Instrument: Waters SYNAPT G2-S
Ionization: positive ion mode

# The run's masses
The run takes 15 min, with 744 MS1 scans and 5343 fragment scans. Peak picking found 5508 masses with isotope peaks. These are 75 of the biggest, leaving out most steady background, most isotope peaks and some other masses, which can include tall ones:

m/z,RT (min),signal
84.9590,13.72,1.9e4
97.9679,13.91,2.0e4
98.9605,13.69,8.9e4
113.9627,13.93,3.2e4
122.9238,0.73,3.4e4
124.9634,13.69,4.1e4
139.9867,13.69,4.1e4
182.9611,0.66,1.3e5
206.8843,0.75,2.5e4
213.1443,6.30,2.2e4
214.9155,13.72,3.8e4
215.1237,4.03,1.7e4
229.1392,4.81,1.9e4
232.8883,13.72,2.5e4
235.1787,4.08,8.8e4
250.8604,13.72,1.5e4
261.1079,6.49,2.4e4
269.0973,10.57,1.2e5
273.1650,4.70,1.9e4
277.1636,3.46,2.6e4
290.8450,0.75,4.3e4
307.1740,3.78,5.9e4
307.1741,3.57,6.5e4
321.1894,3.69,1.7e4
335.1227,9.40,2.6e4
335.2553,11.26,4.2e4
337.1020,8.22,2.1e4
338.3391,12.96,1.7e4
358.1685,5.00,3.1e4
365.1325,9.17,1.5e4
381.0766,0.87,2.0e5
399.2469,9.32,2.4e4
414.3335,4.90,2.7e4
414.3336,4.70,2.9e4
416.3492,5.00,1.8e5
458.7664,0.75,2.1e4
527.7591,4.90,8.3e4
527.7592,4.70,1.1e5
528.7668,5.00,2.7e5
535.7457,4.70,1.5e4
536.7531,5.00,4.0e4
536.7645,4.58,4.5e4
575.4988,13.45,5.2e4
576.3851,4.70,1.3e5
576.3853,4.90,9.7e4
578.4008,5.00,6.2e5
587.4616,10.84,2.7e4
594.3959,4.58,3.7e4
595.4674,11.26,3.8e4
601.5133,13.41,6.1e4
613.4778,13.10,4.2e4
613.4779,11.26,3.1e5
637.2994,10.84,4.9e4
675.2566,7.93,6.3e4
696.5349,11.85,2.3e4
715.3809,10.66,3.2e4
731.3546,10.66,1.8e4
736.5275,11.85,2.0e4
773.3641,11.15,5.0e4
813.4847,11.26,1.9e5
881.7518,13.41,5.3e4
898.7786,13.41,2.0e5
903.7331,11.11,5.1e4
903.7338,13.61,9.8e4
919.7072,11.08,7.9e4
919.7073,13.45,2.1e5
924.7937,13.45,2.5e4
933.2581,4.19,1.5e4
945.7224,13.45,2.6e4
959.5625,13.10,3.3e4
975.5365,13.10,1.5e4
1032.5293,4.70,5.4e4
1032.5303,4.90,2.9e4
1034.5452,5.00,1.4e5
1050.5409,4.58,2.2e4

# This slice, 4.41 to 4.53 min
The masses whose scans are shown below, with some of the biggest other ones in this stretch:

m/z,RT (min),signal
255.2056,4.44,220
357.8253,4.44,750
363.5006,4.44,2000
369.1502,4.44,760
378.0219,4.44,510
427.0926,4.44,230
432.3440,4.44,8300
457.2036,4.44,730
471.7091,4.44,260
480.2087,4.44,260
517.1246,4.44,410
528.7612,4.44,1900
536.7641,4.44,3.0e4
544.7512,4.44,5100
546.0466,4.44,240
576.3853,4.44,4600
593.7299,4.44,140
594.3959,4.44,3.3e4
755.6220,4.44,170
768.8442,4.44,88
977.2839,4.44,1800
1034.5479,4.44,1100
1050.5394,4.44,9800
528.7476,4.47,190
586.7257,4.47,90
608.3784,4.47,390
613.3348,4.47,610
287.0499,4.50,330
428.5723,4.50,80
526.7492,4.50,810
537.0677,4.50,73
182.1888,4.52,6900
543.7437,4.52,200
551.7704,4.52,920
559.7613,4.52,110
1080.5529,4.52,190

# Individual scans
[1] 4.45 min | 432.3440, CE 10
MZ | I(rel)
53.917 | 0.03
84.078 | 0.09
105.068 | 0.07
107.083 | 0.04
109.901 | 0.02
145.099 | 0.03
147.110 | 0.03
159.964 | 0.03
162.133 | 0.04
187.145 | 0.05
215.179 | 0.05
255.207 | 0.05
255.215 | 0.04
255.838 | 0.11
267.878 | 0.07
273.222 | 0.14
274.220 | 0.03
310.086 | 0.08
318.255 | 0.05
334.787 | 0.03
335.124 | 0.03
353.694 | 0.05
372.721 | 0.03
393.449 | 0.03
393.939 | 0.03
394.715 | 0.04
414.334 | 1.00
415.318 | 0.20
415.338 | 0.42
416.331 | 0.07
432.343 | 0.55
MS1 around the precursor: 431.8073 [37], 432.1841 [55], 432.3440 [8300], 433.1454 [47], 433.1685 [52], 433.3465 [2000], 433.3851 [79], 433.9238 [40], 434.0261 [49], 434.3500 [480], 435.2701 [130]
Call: Tentative composition C27H46NO3+.
Peak formulas, by exact mass: m/z 432.343 precursor; m/z 415.318 C27H43O3+; m/z 414.334 C27H44NO2+; m/z 273.222 C19H29O+; m/z 215.179 C16H23+; m/z 105.068 C8H9+

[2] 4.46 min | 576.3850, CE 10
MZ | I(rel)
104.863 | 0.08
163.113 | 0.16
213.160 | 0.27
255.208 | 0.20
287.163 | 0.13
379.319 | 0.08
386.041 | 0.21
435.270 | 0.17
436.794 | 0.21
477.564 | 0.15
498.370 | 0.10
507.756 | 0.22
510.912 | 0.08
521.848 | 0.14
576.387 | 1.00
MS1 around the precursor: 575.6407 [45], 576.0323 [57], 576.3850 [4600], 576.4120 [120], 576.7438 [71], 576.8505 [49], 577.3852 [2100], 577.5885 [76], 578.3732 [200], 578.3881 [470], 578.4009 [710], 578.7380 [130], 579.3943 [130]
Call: Tentative composition C33H54NO7+. Another ion of the same compound would help confirm this.

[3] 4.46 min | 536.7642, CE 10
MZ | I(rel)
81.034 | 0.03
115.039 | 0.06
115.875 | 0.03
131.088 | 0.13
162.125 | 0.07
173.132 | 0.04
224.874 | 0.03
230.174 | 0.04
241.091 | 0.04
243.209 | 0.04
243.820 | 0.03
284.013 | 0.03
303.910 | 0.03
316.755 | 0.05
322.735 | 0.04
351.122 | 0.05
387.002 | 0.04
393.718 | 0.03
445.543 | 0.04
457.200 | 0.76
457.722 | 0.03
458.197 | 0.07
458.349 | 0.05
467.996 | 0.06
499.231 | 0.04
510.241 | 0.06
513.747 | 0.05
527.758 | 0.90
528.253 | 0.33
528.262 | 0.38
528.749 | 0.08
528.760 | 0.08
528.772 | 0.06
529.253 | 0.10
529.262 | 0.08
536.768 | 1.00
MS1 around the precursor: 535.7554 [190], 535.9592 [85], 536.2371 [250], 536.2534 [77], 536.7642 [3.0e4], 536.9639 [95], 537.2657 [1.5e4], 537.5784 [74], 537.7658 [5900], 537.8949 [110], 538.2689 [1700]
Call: Likely multiply charged ion. Another ion of the same compound would help confirm this.

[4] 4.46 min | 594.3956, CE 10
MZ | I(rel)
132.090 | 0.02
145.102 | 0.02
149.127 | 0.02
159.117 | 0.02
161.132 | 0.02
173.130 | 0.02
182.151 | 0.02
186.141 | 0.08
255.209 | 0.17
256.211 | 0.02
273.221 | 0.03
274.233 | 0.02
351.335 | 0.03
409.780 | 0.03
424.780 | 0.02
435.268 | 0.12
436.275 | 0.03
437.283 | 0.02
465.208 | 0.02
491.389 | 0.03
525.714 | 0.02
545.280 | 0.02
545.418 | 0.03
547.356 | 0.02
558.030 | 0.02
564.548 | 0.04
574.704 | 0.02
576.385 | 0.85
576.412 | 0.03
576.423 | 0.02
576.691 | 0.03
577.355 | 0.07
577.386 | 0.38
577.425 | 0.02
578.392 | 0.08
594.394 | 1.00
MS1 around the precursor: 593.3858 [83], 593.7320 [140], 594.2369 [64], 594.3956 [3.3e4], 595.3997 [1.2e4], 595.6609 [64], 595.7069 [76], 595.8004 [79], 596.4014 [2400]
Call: Tentative composition C33H56NO8+. This scan alone may not settle the call.
Peak formulas, by exact mass: m/z 594.394 precursor; m/z 576.385 C33H54NO7+; m/z 255.209 C19H27+

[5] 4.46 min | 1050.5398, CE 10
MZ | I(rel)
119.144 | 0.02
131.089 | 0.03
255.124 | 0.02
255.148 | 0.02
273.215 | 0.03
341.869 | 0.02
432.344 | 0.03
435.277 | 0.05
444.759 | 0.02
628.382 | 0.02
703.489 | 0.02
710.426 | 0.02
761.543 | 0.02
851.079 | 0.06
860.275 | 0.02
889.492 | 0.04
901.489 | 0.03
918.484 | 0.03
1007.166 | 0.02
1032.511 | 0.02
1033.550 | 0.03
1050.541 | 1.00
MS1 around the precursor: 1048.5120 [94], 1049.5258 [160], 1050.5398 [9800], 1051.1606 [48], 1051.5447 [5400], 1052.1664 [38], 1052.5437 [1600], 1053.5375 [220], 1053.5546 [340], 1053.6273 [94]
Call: Tentative composition C50H84NO22+. This scan alone may not settle the call.
Peak formulas, by exact mass: m/z 1050.541 precursor; m/z 1032.511 C50H80O22+•; m/z 901.489 C49H73O15+; m/z 761.543 C44H75NO9+•; m/z 710.426 C34H64NO14+; m/z 703.489 C37H69NO11+•; m/z 628.382 C36H54NO8+; m/z 435.277 C28H37NO3+•; m/z 432.344 C27H46NO3+; m/z 255.124 C16H17NO2+•

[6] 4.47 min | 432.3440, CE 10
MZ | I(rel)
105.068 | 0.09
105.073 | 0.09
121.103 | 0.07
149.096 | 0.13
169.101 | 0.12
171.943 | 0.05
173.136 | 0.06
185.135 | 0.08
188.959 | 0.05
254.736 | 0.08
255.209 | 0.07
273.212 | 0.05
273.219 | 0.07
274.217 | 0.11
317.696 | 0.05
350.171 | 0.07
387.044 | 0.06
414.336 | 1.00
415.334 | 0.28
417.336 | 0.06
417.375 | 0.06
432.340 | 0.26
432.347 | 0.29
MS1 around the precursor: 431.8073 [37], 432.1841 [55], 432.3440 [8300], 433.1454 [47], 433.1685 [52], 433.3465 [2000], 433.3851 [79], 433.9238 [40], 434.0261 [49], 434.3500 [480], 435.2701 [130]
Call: Appears at about the same time as scan 5, which has this ion among its fragments, so it may be a piece formed before the scan. From this scan alone: Tentative composition C27H46NO3+.
Peak formulas, by exact mass: m/z 432.347 precursor; m/z 414.336 C27H44NO2+; m/z 274.217 C18H28NO+; m/z 273.219 C19H29O+; m/z 255.209 C19H27+; m/z 169.101 C13H13+; m/z 149.096 C10H13O+

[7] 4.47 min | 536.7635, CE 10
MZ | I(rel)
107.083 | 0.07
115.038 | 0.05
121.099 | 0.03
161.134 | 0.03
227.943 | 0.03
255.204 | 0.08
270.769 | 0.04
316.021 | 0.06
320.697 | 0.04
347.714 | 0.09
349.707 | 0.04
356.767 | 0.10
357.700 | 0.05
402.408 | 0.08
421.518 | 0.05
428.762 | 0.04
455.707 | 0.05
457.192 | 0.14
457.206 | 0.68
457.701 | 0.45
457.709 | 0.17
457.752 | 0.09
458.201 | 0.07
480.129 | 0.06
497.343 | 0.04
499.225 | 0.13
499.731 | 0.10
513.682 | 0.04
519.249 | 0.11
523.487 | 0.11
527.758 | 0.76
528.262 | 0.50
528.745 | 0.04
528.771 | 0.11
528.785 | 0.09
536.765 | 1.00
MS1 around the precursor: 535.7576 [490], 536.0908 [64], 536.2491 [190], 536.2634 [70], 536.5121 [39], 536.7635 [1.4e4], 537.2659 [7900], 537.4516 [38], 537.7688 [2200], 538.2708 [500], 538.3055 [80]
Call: Likely multiply charged ion. Another ion of the same compound would help confirm this.

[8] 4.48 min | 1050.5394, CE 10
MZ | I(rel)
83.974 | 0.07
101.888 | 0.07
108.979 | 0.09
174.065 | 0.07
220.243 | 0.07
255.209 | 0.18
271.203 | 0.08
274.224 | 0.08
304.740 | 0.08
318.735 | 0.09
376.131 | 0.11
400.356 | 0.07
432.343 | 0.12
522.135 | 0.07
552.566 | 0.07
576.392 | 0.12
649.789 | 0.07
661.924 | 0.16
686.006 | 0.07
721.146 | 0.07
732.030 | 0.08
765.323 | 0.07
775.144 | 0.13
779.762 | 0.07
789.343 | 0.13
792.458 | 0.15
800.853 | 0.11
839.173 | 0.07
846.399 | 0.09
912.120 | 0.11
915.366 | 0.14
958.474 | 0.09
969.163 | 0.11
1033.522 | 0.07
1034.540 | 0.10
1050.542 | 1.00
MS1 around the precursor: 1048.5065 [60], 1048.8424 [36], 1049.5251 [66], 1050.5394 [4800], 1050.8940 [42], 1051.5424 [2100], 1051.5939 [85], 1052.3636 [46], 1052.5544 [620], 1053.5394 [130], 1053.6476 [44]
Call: Tentative composition C50H84NO22+.

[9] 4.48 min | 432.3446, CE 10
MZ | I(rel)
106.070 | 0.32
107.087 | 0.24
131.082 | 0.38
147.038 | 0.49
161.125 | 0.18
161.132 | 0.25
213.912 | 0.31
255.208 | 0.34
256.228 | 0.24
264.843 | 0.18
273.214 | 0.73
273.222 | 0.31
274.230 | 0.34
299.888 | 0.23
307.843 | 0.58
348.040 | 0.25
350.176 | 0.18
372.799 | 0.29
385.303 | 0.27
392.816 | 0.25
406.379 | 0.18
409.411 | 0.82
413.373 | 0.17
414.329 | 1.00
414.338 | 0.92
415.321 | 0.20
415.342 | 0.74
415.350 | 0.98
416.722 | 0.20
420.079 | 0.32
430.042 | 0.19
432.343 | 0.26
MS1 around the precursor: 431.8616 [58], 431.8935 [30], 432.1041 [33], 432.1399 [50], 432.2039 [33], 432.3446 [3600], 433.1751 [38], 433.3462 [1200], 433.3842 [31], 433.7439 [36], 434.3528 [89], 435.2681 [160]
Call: Comes out with scan 5, which has this ion among its fragments, so it may be a piece broken off in the ion source. From this scan alone: Tentative composition C27H46NO3+. Much of the strong signal is not assigned to this ion.

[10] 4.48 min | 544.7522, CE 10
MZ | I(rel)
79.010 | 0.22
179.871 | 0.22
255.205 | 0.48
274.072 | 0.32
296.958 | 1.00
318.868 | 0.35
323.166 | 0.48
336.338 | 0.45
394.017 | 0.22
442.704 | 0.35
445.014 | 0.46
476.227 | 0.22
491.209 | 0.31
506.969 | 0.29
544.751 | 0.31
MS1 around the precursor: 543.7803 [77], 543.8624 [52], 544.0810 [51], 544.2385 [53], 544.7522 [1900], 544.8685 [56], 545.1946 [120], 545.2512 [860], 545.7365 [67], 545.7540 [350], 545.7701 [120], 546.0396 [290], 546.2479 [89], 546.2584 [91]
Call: Likely multiply charged ion. Another ion of the same compound would help confirm this.

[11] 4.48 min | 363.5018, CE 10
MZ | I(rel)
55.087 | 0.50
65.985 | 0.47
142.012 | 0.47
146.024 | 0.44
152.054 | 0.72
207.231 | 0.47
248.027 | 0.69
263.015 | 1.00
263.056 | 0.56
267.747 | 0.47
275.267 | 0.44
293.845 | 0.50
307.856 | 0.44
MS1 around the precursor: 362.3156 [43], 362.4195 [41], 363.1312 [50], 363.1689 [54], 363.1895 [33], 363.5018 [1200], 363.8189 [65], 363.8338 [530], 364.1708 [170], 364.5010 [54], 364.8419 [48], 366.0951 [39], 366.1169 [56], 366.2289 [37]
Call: Likely multiply charged ion. Another ion of the same compound would help confirm this.

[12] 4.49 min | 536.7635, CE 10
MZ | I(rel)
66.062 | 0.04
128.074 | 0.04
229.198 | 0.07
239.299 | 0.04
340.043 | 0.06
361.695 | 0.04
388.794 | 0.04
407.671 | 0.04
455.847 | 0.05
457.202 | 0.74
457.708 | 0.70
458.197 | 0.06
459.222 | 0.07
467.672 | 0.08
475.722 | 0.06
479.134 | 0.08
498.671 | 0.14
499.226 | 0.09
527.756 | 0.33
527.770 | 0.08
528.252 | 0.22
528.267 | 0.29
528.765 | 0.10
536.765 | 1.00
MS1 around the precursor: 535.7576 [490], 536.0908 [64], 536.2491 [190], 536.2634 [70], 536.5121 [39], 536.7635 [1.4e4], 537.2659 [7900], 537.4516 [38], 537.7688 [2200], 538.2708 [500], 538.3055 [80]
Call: Likely multiply charged ion. Another ion of the same compound would help confirm this.

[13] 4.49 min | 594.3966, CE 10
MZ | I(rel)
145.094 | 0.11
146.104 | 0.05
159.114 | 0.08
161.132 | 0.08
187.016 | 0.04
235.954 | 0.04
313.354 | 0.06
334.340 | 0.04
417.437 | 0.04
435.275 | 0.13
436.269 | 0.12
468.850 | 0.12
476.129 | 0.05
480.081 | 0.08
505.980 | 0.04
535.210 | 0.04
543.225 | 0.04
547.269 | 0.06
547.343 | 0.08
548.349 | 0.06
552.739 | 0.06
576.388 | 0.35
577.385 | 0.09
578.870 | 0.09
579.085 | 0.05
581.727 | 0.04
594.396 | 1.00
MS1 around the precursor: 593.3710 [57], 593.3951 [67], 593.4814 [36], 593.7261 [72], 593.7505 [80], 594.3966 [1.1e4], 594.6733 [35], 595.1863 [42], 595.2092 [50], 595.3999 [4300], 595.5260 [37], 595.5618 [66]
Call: Tentative composition C33H56NO8+.

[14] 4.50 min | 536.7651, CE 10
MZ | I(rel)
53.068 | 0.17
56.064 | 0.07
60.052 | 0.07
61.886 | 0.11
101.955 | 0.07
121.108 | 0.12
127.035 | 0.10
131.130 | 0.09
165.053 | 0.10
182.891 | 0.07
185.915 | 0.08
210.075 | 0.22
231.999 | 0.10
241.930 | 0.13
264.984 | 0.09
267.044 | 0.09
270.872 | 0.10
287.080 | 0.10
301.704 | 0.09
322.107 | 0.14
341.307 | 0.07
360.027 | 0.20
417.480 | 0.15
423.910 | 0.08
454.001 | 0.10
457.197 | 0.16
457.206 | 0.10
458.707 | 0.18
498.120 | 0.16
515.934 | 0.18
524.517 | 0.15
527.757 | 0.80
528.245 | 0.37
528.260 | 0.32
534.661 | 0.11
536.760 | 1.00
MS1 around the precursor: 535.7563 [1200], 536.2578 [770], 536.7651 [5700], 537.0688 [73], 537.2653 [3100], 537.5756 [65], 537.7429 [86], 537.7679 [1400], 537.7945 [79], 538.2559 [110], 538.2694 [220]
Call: Likely multiply charged ion. Another ion of the same compound would help confirm this.

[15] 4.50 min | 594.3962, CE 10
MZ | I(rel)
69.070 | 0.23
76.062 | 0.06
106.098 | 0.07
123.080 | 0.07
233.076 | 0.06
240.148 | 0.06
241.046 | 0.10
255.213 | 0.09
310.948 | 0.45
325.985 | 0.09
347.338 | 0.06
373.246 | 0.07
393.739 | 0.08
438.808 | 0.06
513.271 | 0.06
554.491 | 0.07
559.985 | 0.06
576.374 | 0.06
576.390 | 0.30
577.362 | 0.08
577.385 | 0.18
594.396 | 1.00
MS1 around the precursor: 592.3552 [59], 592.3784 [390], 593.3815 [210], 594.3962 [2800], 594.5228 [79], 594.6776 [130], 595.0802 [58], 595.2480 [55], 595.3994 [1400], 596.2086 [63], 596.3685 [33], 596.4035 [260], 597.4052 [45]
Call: Tentative composition C33H56NO8+. This scan alone may not settle the call.

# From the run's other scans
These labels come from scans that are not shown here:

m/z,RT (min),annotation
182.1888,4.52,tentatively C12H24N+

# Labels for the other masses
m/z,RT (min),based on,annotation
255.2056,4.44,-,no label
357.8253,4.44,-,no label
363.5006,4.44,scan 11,probably a multiply charged ion
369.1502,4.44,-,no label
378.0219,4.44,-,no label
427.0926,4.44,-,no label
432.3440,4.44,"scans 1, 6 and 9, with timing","C27H46NO3+, probably an in-source fragment of the molecule that gives 1050.5394 (tentatively C50H84NO22+)"
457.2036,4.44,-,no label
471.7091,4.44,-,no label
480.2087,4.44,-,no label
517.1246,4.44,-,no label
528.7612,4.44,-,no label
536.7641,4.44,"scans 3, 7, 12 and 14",probably a multiply charged ion
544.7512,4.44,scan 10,probably a multiply charged ion
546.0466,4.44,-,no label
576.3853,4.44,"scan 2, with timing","C33H54NO7+, probably an in-source fragment of the molecule that gives 594.3959 (tentatively C33H56NO8+)"
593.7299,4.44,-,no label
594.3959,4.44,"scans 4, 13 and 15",tentatively C33H56NO8+
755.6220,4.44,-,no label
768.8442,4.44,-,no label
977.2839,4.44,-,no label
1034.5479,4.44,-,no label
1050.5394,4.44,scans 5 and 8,tentatively C50H84NO22+
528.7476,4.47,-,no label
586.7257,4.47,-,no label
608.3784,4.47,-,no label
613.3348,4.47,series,"probably an ethoxylated polymer, one of a series 44.026 Da apart in neutral mass"
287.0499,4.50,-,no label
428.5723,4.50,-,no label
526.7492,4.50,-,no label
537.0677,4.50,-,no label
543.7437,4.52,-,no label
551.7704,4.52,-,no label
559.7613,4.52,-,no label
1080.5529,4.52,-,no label